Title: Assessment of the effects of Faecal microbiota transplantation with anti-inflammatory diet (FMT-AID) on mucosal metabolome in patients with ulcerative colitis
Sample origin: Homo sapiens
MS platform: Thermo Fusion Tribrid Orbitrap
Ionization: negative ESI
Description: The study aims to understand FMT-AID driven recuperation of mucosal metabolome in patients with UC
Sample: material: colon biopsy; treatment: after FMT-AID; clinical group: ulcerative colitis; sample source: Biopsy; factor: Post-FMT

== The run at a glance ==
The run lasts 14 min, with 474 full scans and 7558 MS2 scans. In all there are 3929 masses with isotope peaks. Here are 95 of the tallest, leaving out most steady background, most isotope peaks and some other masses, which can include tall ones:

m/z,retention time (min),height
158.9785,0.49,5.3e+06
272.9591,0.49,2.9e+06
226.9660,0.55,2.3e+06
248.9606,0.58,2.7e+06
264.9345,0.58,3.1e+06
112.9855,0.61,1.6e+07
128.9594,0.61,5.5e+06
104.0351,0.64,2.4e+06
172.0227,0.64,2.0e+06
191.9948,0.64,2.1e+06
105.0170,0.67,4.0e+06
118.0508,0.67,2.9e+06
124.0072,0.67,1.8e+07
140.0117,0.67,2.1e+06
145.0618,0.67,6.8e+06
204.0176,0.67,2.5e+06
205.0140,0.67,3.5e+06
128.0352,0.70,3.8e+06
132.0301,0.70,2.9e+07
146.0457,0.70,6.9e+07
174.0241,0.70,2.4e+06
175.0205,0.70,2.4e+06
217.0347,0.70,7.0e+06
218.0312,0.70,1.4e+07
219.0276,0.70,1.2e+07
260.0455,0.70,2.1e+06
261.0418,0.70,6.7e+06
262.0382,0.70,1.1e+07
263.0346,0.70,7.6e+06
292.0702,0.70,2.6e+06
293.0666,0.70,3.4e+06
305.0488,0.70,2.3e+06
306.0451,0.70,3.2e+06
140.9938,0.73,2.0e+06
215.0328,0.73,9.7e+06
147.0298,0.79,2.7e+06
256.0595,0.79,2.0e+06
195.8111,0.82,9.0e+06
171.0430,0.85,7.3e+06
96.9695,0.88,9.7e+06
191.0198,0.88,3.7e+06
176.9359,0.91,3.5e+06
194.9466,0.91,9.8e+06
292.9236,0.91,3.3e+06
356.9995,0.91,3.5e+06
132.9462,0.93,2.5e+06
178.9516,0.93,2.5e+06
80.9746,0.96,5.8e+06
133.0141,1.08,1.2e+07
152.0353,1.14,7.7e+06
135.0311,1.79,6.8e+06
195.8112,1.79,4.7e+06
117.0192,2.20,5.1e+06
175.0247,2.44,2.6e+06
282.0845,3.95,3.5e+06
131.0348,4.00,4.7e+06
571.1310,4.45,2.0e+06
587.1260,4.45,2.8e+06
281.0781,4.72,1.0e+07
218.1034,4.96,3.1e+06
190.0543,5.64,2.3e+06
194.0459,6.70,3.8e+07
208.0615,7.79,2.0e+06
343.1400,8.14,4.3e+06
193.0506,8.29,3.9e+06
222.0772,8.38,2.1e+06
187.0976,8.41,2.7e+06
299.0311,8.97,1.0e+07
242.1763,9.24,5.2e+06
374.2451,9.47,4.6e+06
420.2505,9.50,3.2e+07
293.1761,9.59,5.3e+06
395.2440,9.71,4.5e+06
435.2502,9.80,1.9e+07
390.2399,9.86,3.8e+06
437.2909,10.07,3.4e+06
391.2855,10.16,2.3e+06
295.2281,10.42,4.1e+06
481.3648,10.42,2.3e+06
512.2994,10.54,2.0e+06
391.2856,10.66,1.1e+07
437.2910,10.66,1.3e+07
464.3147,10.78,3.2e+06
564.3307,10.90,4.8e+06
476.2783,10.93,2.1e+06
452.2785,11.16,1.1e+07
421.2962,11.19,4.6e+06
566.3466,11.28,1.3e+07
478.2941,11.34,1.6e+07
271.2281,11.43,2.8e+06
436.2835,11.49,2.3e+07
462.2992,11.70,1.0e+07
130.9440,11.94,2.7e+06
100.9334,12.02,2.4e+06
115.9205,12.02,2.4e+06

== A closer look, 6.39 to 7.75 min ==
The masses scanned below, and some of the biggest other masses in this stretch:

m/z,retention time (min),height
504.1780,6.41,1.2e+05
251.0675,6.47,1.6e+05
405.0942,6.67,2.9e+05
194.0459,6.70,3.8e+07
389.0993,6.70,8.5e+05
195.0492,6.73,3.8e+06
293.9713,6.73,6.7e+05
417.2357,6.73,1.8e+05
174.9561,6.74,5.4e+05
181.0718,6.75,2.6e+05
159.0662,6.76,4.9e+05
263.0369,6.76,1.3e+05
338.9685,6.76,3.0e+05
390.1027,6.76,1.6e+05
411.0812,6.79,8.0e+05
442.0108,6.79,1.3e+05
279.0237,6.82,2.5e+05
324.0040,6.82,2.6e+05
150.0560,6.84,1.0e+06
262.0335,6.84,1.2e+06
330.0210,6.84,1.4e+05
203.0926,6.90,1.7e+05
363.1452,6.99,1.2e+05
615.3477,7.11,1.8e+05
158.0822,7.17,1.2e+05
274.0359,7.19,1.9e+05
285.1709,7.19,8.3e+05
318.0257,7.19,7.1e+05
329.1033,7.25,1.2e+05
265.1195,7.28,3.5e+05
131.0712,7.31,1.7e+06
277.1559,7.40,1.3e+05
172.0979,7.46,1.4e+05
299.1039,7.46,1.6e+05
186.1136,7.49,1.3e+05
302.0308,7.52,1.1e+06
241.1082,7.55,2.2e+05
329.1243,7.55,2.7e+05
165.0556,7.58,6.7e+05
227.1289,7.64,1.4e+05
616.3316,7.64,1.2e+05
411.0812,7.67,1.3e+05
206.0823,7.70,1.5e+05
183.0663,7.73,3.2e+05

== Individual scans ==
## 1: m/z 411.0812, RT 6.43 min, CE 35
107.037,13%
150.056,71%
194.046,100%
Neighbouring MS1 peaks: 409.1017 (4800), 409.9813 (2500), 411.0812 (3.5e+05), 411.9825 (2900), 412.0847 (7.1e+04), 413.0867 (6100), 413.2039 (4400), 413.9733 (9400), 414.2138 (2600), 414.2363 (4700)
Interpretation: Ion formula C18H16N2NaO8-; adduct and structure open. Another ion of the same compound would help confirm this.
Peak assignments: 107.037 = C6H5NO-•; 150.056 = C8H8NO2-; 194.046 = C9H8NO4-

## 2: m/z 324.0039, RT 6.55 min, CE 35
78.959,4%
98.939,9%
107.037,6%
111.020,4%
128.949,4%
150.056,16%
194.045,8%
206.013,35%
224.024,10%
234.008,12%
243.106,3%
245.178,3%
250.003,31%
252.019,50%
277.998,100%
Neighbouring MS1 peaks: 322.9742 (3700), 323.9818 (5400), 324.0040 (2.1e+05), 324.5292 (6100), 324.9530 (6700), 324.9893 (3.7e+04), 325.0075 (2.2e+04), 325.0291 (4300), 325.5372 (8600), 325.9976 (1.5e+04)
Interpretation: Neutral losses: CH2O2 to 277.998, C2H2O3 to 250.003. No formula scored well. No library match.

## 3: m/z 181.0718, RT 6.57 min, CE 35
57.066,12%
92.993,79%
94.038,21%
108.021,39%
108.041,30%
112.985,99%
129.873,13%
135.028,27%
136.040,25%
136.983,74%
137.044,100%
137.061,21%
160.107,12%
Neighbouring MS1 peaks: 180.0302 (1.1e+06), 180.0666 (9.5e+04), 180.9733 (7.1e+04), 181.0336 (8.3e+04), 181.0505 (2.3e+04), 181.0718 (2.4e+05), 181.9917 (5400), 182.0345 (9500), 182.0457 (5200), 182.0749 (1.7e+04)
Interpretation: Tentative composition C6H13O6-. Some main peaks are unassigned, so the spectrum may be mixed.

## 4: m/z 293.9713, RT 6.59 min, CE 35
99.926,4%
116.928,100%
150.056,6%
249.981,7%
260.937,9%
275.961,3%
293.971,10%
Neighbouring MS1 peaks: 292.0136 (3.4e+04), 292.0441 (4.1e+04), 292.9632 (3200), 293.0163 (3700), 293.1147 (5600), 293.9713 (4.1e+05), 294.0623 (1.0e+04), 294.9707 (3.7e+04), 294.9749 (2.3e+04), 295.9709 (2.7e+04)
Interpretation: Reads as inorganic or metal-containing ion.

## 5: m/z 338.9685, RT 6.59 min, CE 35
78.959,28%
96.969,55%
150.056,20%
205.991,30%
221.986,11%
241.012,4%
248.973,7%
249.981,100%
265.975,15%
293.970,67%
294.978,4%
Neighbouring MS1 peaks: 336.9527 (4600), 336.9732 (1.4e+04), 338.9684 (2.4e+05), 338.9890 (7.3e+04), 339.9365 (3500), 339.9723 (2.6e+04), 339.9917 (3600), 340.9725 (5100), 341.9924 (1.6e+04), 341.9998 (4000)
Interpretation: Reads as inorganic or metal-containing ion.

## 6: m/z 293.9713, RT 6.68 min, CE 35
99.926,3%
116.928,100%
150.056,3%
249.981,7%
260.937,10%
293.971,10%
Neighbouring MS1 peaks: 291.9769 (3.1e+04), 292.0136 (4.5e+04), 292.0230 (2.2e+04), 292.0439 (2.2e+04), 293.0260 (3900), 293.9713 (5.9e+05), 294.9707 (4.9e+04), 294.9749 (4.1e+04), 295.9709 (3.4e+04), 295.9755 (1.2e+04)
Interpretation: Reads as inorganic or metal-containing ion.

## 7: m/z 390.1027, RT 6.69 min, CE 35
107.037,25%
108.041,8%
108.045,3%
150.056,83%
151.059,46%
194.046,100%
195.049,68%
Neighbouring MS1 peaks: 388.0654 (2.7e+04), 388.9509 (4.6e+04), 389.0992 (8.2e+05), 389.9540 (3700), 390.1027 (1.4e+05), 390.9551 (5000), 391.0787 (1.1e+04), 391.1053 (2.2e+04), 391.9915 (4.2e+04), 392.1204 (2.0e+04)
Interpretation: Ion formula C18H17N2O8-; adduct and structure open. What was isolated is the M+1 isotope of that ion.

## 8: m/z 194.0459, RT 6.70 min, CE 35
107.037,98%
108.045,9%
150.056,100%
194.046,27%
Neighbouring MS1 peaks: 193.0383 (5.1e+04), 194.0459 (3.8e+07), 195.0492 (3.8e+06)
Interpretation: C9H9NO4, seen as [M-H]-; assigned to N-Acetyl Mesalazine, CC(=O)Nc1ccc(O)c(C(=O)O)c1.
Peak assignments: 107.037 = C6H5NO-•; 108.045 = C6H6NO-; 150.056 = C8H8NO2-; 194.046 = C9H8NO4- precursor
Ranked candidates for C9H9NO4 [M-H]-: N-Acetyl Mesalazine, CC(=O)Nc1ccc(O)c(C(=O)O)c1, p=0.96; none of these, p=0.04

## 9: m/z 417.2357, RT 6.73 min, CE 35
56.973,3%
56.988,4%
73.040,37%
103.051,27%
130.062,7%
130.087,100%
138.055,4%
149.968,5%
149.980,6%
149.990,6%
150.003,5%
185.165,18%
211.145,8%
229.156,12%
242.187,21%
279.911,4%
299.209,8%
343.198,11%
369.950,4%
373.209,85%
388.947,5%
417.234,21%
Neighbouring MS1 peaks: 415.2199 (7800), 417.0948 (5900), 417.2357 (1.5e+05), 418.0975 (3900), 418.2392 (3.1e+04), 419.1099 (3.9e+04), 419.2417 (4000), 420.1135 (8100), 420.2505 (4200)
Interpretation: Ion formula C18H33N4O7-; adduct and structure open. Class: Carboxylic acids and derivatives.
Peak assignments: 73.040 = C2H5N2O-; 103.051 = C3H7N2O2-; 130.062 = C4H8N3O2-; 130.087 = C6H12NO2-; 149.968 = C2NO7-; 185.165 = C10H21N2O-; 211.145 = C11H19N2O2-; 229.156 = C11H21N2O3-; 242.187 = C12H24N3O2-; 299.209 = C14H27N4O3-; 343.198 = C15H27N4O5-; 373.209 = C16H29N4O6-; 417.234 = C18H33N4O7- precursor

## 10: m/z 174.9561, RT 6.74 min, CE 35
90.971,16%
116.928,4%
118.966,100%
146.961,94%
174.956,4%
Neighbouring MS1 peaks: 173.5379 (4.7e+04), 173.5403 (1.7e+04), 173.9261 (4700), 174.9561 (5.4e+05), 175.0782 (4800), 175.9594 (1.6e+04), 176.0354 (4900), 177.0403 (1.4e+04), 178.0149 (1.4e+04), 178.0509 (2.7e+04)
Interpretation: Probably not a sample metabolite as such: calcium adduct ion, CaC3H3O6-.

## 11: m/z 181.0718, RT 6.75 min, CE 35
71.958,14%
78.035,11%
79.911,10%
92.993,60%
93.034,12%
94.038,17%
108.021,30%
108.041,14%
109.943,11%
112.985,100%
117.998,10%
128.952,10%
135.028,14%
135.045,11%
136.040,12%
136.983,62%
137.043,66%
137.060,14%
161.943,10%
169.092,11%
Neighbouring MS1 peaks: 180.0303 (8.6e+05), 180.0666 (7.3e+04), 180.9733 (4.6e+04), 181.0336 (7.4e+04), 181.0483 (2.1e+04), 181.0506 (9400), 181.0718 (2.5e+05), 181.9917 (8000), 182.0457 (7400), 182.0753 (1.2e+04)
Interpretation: Tentative composition C6H13O6-. Some main peaks are unassigned, so the spectrum may be mixed.

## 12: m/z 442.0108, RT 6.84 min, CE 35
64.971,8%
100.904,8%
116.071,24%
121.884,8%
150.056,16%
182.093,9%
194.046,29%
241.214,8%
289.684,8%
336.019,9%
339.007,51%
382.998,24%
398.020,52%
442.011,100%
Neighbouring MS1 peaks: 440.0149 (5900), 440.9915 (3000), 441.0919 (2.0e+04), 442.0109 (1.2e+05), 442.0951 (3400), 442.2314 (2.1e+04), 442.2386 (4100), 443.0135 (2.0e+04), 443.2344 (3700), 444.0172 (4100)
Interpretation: Neutral losses: CO2 to 398.020. Candidate ion formulas, none certain: C12H12NO17- 0.86. The first would be C12H13NO17 as [M-H]-. Assuming C12H12NO17-: fragment formulas: 398.020 C11H12NO15-, 336.019 C10H10NO12-. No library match.

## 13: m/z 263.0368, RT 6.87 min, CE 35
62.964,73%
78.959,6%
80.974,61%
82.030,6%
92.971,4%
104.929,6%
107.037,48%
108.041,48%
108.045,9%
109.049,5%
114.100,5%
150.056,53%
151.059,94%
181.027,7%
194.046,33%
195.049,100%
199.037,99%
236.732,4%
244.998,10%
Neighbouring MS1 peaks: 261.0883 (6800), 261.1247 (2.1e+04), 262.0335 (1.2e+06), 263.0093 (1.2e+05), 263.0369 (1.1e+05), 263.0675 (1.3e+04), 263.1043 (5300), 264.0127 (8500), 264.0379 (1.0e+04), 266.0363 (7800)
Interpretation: No formula scored well. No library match. The spectrum may be mixed.

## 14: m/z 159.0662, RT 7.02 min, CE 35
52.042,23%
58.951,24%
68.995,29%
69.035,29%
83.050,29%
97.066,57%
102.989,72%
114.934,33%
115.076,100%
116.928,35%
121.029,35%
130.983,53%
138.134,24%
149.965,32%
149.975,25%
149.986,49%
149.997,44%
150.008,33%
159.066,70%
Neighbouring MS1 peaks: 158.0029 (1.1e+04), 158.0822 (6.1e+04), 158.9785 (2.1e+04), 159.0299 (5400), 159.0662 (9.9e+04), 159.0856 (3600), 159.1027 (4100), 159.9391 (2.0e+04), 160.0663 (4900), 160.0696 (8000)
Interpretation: Ion formula C7H11O4-; adduct and structure open. Some main peaks are unassigned, so the spectrum may be mixed.

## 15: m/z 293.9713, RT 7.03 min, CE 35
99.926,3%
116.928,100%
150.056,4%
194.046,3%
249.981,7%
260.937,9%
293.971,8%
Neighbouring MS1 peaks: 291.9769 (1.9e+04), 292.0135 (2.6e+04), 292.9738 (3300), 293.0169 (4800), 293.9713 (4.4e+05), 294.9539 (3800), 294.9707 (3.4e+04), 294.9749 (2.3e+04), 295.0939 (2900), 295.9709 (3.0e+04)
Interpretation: Reads as inorganic or metal-containing ion.

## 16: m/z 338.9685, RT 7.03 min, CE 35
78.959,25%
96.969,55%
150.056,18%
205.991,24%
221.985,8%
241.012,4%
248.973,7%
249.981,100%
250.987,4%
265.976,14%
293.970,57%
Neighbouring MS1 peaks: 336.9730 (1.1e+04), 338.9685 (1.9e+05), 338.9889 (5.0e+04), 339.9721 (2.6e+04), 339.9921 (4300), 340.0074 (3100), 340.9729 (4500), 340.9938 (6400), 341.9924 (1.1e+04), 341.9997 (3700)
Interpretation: Reads as inorganic or metal-containing ion.

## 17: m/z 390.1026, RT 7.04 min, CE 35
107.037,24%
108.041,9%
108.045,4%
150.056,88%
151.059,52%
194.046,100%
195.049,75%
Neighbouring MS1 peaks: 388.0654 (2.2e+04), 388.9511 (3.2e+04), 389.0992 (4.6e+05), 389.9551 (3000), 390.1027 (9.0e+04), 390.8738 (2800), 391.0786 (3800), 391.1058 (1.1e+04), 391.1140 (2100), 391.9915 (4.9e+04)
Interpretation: Ion formula C18H17N2O8-; adduct and structure open. What was isolated is the M+1 isotope of that ion.

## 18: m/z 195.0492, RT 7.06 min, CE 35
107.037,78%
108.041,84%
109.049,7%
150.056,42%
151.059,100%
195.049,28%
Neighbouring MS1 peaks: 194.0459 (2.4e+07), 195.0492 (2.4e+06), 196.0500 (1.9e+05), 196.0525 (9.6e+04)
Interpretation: Ion formula C9H8NO4-; adduct and structure open. What was isolated is the M+1 isotope of that ion.

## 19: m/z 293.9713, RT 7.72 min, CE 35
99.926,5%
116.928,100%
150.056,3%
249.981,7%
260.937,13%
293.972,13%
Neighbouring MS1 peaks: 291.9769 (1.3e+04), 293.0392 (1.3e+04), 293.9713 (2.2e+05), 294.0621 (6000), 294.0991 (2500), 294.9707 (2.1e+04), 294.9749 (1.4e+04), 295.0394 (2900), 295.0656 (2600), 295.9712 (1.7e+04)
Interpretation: Reads as inorganic or metal-containing ion.

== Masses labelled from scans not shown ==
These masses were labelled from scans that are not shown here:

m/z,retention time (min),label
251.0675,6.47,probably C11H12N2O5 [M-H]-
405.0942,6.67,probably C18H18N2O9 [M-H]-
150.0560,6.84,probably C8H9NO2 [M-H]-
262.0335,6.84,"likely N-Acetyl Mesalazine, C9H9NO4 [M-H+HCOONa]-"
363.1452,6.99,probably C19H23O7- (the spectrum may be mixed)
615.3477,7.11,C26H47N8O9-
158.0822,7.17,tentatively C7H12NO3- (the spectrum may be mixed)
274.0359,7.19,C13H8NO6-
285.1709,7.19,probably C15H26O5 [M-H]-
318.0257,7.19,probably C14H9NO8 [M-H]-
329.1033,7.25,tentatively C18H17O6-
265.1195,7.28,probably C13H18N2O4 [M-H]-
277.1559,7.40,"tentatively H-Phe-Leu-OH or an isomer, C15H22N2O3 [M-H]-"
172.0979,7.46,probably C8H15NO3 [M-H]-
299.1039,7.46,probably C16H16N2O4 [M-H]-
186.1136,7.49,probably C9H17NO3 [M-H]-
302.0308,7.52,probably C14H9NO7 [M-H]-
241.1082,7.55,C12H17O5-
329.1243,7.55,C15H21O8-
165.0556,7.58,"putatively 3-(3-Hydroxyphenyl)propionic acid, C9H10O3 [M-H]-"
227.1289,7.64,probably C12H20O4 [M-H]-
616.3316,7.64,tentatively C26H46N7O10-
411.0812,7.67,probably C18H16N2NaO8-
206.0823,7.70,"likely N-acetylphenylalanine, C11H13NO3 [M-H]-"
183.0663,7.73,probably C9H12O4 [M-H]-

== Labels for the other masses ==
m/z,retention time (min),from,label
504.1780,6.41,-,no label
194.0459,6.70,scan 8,"N-Acetyl Mesalazine, C9H9NO4 [M-H]-"
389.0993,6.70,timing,probably [2M-H]- of the molecule that gives 194.0459 (N-Acetyl Mesalazine)
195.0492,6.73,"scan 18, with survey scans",probably an isotope peak of 194.0459
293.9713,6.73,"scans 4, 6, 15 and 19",probably an inorganic or metal-containing ion
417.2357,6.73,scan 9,C18H33N4O7-
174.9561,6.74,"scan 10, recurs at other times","probably a calcium adduct ion (perhaps background, or a peak's tail)"
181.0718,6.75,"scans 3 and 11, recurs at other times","tentatively C6H13O6- (the spectrum may be mixed) (perhaps background, or a peak's tail)"
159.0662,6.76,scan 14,probably C7H11O4- (the spectrum may be mixed)
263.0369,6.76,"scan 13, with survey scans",probably an isotope peak of 262.0335
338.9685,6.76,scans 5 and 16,probably an inorganic or metal-containing ion
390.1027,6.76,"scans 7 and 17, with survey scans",probably an isotope peak of 389.0993
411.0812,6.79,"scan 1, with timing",probably [2M+Na-2H]- of the molecule that gives 194.0459 (N-Acetyl Mesalazine)
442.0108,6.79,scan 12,no label
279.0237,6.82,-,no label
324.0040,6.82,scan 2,no label
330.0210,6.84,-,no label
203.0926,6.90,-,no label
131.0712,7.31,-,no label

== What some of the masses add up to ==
- At 6.70 min, 3 masses probably come from one molecule, N-Acetyl Mesalazine (C9H9NO4): 194.0459 [M-H]-, 389.0993 [2M-H]- and 411.0812 [2M+Na-2H]-.